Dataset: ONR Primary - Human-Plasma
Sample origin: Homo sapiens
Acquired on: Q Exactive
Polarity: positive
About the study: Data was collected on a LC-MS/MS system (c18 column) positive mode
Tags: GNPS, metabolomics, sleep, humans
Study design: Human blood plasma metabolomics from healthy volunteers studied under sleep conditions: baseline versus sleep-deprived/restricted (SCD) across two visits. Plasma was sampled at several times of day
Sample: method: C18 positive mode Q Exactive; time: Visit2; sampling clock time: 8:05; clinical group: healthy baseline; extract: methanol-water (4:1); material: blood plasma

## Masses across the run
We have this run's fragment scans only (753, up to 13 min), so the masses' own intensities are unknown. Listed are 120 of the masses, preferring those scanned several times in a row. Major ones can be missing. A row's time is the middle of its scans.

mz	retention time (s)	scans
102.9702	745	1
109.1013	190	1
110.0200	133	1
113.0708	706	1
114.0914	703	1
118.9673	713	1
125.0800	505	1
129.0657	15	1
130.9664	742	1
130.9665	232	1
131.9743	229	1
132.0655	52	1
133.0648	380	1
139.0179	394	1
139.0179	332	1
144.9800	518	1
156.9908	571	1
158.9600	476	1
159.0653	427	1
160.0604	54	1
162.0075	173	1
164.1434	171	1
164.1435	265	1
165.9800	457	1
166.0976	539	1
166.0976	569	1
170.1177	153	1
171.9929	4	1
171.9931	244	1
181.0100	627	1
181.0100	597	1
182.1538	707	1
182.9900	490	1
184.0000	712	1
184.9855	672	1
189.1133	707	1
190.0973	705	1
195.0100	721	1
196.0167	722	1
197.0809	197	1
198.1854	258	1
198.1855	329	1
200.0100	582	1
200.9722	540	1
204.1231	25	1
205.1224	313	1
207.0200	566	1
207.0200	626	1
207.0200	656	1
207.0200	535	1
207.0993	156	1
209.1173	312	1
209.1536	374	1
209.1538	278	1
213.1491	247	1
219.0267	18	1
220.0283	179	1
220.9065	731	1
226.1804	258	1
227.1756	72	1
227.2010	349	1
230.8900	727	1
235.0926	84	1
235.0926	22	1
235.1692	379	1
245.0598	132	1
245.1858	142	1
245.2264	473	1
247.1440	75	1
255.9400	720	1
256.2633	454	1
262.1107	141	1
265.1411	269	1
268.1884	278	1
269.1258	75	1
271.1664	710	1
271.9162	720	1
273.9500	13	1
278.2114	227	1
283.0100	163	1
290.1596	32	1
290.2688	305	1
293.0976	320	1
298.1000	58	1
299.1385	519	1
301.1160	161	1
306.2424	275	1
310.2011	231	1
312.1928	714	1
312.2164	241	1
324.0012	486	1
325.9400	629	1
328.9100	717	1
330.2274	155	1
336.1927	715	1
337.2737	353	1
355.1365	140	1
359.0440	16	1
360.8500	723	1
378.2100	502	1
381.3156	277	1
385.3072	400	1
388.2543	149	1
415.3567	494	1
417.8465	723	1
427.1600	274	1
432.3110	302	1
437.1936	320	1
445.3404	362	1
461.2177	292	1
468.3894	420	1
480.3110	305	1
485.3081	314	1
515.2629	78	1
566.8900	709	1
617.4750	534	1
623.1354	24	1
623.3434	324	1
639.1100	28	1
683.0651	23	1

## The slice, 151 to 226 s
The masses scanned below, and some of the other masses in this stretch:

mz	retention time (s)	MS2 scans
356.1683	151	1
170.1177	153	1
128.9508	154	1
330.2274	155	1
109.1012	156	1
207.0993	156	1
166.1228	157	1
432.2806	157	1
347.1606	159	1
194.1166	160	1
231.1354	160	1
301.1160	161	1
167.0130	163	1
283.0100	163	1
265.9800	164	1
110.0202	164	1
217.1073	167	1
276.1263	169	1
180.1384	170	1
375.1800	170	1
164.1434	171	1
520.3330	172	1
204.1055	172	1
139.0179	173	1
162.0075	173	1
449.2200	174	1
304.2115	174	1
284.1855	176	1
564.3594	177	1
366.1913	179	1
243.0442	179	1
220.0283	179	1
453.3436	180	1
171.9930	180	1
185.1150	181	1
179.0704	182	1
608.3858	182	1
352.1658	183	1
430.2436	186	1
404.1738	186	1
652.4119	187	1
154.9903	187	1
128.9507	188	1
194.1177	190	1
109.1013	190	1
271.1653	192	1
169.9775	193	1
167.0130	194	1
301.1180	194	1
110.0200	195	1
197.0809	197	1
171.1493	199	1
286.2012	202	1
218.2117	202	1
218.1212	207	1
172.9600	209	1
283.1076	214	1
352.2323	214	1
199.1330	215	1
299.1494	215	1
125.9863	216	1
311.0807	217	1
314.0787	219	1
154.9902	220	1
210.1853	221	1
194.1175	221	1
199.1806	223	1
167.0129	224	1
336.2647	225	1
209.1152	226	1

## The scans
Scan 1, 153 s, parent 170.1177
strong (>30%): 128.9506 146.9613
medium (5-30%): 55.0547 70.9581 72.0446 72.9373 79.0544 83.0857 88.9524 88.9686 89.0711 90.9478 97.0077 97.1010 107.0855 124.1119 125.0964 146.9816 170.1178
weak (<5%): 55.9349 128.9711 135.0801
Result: Losses from the precursor: CH3NO to 125.0964. Ion formula C9H16NO2+; adduct and structure open. Much of the strong signal is not assigned to this ion.

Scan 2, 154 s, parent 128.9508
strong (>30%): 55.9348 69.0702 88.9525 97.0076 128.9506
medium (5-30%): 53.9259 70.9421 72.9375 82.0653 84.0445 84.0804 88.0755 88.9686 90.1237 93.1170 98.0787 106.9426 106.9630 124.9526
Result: Likely iron adduct ion: FeC2H3NO2+.

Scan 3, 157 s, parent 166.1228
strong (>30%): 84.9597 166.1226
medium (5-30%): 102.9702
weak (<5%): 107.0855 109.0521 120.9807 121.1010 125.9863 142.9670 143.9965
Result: Best ion formula, uncertain: C10H16NO+.

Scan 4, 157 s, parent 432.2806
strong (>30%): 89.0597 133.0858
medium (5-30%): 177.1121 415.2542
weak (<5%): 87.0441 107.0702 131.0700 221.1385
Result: Assigned ions: 177.1121 C8H17O4+, 133.0858 C6H13O3+, 89.0597 C4H9O2+. Likely Nonaethylene glycol, OCCOCCOCCOCCOCCOCCOCCOCCOCCO (C18H38O10, [M+NH4]+).
Ranked candidates for C18H38O10 [M+NH4]+: Nonaethylene glycol, OCCOCCOCCOCCOCCOCCOCCOCCOCCO: 0.88; other: 0.12

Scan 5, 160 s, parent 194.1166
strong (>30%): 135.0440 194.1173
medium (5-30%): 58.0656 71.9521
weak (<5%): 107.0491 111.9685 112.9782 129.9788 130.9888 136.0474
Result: Losses from the precursor: C3H9N to 135.0440. Fragment formulas: 135.0440 C8H7O2+, 107.0491 C7H7O+, 58.0656 C3H8N+. C11H16NO2+; most likely C11H16NO2 as [M]+. No structure assigned.
Ranked candidates for C11H16NO2 [M]+: (4-carboxyphenyl)methyl-trimethylazanium, C[N+](C)(C)Cc1ccc(C(=O)O)cc1: 0.48; (3-carboxyphenyl)methyl-trimethylazanium, C[N+](C)(C)Cc1cccc(C(=O)O)c1: 0.03; other: 0.49

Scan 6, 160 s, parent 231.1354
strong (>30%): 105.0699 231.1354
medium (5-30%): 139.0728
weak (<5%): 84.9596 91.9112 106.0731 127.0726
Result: Tentatively 2-N-[(2-methylphenyl)methyl]-1,3,5-triazine-2,4,6-triamine, Cc1ccccc1CNc1nc(N)nc(N)n1 (C11H14N6, [M+H]+).
Ranked candidates for C11H14N6 [M+H]+: 2-N-[(2-methylphenyl)methyl]-1,3,5-triazine-2,4,6-triamine, Cc1ccccc1CNc1nc(N)nc(N)n1: 0.51; 2-N-[(4-methylphenyl)methyl]-1,3,5-triazine-2,4,6-triamine, Cc1ccc(CNc2nc(N)nc(N)n2)cc1: 0.04; other: 0.45

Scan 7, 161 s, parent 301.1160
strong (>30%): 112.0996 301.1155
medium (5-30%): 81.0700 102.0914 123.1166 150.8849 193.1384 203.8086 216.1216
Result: Small ions: 123.1166 C9H15+, 102.0914 C5H12NO+, 81.0700 C6H9+.

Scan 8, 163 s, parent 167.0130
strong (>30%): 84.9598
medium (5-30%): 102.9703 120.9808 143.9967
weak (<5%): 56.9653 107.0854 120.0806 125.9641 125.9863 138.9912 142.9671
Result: Likely inorganic or metal-containing ion.

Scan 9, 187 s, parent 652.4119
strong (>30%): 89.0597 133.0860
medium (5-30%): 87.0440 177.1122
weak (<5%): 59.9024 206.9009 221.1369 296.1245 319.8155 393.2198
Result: Likely HO-PEG14-OH, OCCOCCOCCOCCOCCOCCOCCOCCOCCOCCOCCOCCOCCOCCO (C28H58O15, [M+NH4]+).
Ranked candidates for C28H58O15 [M+NH4]+: HO-PEG14-OH, OCCOCCOCCOCCOCCOCCOCCOCCOCCOCCOCCOCCOCCOCCO: 0.85; other: 0.15

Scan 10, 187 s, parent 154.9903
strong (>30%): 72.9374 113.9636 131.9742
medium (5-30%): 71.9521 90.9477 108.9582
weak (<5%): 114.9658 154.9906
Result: Likely inorganic or metal-containing ion.

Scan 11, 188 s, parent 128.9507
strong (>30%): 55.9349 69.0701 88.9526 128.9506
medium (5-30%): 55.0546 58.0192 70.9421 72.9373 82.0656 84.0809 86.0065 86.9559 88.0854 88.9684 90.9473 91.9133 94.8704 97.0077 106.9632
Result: Likely iron adduct ion: FeC2H3NO2+.

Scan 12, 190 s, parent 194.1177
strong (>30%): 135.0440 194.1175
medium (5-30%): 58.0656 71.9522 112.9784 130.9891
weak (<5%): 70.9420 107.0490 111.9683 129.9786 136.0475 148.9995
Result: Losses from the precursor: C3H9N to 135.0440. C11H16NO2+; most likely C11H16NO2 as [M]+. No structure assigned.
Ranked candidates for C11H16NO2 [M]+: (4-carboxyphenyl)methyl-trimethylazanium, C[N+](C)(C)Cc1ccc(C(=O)O)cc1: 0.48; (3-carboxyphenyl)methyl-trimethylazanium, C[N+](C)(C)Cc1cccc(C(=O)O)c1: 0.03; other: 0.49

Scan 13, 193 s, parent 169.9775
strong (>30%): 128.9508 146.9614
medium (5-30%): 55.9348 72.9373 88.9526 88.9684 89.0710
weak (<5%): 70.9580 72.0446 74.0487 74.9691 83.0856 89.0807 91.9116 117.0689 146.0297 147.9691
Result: Likely inorganic or metal-containing ion.

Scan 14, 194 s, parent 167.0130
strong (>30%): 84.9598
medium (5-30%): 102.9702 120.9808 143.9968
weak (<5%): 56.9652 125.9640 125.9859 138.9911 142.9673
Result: Likely inorganic or metal-containing ion.

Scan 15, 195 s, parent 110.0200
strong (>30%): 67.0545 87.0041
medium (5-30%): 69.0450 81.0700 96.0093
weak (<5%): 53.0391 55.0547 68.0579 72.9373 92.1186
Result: No annotation.

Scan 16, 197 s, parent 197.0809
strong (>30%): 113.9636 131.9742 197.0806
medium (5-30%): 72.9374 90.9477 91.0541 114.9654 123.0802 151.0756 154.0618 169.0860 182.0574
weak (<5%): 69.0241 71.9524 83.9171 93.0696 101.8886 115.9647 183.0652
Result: Losses from the precursor: CO to 169.0860, CH2O2 to 151.0756. C10H13O4+; most likely C10H12O4 as [M+H]+. No structure assigned. Much of the strong signal is not assigned to this ion.

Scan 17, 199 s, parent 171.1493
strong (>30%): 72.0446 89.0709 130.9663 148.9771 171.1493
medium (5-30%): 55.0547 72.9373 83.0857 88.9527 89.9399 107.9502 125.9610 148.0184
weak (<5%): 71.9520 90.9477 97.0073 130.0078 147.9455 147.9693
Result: Best ion formula, uncertain: C9H19N2O+. Much of the strong signal is not assigned to this ion.

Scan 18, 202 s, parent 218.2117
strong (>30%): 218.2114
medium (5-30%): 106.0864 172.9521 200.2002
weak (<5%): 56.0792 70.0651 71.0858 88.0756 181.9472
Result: Losses from the precursor: H2O to 200.2002. Ion formula C12H28NO2+; adduct and structure open.

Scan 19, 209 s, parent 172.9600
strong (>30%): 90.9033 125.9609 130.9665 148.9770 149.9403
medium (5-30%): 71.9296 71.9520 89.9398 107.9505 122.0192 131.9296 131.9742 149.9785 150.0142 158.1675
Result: Likely inorganic or metal-containing ion.

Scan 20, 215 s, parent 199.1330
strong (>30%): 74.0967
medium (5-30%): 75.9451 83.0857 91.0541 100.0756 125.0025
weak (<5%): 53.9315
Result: Best ion formula, uncertain: C11H19O3+. The call may need more than this one scan. Much of the strong signal is not assigned to this ion.

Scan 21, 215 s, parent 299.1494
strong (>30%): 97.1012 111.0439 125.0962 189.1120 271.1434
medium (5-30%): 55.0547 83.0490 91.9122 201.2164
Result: Ion formula C15H23O6+; adduct and structure open. A better scan would help confirm this.

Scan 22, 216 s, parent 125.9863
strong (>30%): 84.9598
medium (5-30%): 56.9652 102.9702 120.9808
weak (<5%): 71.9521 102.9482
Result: Likely calcium adduct ion: CaC3H4NO2+.

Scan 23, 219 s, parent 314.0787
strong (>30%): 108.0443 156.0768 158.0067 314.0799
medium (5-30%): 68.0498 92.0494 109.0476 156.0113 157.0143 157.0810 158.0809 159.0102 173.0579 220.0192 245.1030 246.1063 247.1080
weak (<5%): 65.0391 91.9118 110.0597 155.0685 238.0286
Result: Small ions: 158.0809 C7H12NO3+, 156.0768 C6H10N3O2+, 108.0443 C6H6NO+, 92.0494 C6H6N+, 68.0498 C4H6N+.

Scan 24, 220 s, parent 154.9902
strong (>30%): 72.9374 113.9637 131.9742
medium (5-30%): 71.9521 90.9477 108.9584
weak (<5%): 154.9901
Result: Likely inorganic or metal-containing ion.

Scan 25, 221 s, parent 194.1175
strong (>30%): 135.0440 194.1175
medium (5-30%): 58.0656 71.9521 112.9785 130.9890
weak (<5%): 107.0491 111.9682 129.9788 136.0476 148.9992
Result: Losses from the precursor: C3H9N to 135.0440. Peaks explained: 135.0440 C8H7O2+, 107.0491 C7H7O+, 58.0656 C3H8N+. C11H16NO2+; most likely C11H16NO2 as [M]+. No structure assigned.
Ranked candidates for C11H16NO2 [M]+: (4-carboxyphenyl)methyl-trimethylazanium, C[N+](C)(C)Cc1ccc(C(=O)O)cc1: 0.48; (3-carboxyphenyl)methyl-trimethylazanium, C[N+](C)(C)Cc1cccc(C(=O)O)c1: 0.03; other: 0.49

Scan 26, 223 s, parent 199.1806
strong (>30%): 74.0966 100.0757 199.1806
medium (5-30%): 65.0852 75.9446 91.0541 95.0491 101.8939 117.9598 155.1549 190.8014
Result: C11H23N2O+; most likely C11H22N2O as [M+H]+. No structure assigned. Class: Organic carbonic acids and derivatives.
Ranked candidates for C11H22N2O [M+H]+: 3-cyclohexyl-1,1-diethylurea, CCN(CC)C(=O)NC1CCCCC1: 0.20; other: 0.80

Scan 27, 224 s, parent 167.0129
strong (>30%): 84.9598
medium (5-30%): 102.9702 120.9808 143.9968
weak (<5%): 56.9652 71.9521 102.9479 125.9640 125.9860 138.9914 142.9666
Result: Likely inorganic or metal-containing ion.

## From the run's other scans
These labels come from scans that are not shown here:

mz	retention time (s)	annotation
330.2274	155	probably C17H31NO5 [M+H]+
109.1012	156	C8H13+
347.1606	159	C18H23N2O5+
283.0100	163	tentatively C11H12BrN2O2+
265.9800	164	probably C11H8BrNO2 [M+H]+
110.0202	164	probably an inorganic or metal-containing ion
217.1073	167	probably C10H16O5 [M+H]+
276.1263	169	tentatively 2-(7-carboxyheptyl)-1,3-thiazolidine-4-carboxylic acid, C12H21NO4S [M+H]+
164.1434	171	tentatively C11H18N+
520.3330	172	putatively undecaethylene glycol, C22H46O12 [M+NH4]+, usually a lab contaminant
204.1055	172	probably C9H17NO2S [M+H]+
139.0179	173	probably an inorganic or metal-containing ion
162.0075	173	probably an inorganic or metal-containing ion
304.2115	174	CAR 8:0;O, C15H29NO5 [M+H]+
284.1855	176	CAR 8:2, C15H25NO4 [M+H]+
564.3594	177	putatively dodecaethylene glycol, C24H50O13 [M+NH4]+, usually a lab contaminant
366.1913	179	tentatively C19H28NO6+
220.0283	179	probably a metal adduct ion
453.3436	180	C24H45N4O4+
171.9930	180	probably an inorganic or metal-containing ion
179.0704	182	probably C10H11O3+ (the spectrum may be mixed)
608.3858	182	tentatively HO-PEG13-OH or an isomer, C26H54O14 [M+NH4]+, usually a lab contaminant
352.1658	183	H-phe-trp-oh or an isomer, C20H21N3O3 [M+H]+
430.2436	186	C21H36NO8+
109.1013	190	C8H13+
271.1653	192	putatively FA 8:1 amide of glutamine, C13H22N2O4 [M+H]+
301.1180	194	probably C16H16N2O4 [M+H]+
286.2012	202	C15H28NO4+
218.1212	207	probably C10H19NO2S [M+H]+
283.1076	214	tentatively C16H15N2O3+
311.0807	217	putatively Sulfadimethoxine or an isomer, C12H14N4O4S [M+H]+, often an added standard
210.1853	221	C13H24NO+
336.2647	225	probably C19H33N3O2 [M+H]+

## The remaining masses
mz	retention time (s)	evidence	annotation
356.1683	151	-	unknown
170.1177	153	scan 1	probably C9H16NO2+ (the spectrum may be mixed)
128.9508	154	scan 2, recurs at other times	probably an iron adduct ion (perhaps background, or a peak's tail)
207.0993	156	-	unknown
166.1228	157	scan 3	tentatively C10H16NO+
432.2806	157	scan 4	likely Nonaethylene glycol, C18H38O10 [M+NH4]+, usually a lab contaminant
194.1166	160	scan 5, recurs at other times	probably C11H16NO2 [M]+ (perhaps background, or a peak's tail)
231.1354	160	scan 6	tentatively 2-N-[(2-methylphenyl)methyl]-1,3,5-triazine-2,4,6-triamine, C11H14N6 [M+H]+
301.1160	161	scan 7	unknown
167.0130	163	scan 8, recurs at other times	probably an inorganic or metal-containing ion (perhaps background, or a peak's tail)
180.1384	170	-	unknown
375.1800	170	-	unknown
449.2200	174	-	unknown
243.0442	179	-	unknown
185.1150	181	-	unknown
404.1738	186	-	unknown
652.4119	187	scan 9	likely HO-PEG14-OH, C28H58O15 [M+NH4]+, usually a lab contaminant
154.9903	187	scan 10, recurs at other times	probably an inorganic or metal-containing ion (perhaps background, or a peak's tail)
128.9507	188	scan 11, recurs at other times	probably an iron adduct ion (perhaps background, or a peak's tail)
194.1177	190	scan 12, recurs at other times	probably C11H16NO2 [M]+ (perhaps background, or a peak's tail)
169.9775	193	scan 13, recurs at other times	probably an inorganic or metal-containing ion (perhaps background, or a peak's tail)
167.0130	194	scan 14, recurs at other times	probably an inorganic or metal-containing ion (perhaps background, or a peak's tail)
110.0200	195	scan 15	unknown
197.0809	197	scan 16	probably C10H12O4 [M+H]+ (the spectrum may be mixed)
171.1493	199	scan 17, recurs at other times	tentatively C9H19N2O+ (the spectrum may be mixed) (perhaps background, or a peak's tail)
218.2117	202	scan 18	C12H28NO2+
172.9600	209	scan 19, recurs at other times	probably an inorganic or metal-containing ion (perhaps background, or a peak's tail)
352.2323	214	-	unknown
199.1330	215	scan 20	tentatively C11H19O3+ (the spectrum may be mixed)
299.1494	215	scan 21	probably C15H23O6+
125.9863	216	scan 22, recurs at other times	probably a calcium adduct ion (perhaps background, or a peak's tail)
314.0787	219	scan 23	unknown
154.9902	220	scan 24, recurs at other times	probably an inorganic or metal-containing ion (perhaps background, or a peak's tail)
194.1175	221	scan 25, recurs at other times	probably C11H16NO2 [M]+ (perhaps background, or a peak's tail)
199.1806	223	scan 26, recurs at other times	probably C11H22N2O [M+H]+ (perhaps background, or a peak's tail)
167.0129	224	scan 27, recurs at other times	probably an inorganic or metal-containing ion (perhaps background, or a peak's tail)
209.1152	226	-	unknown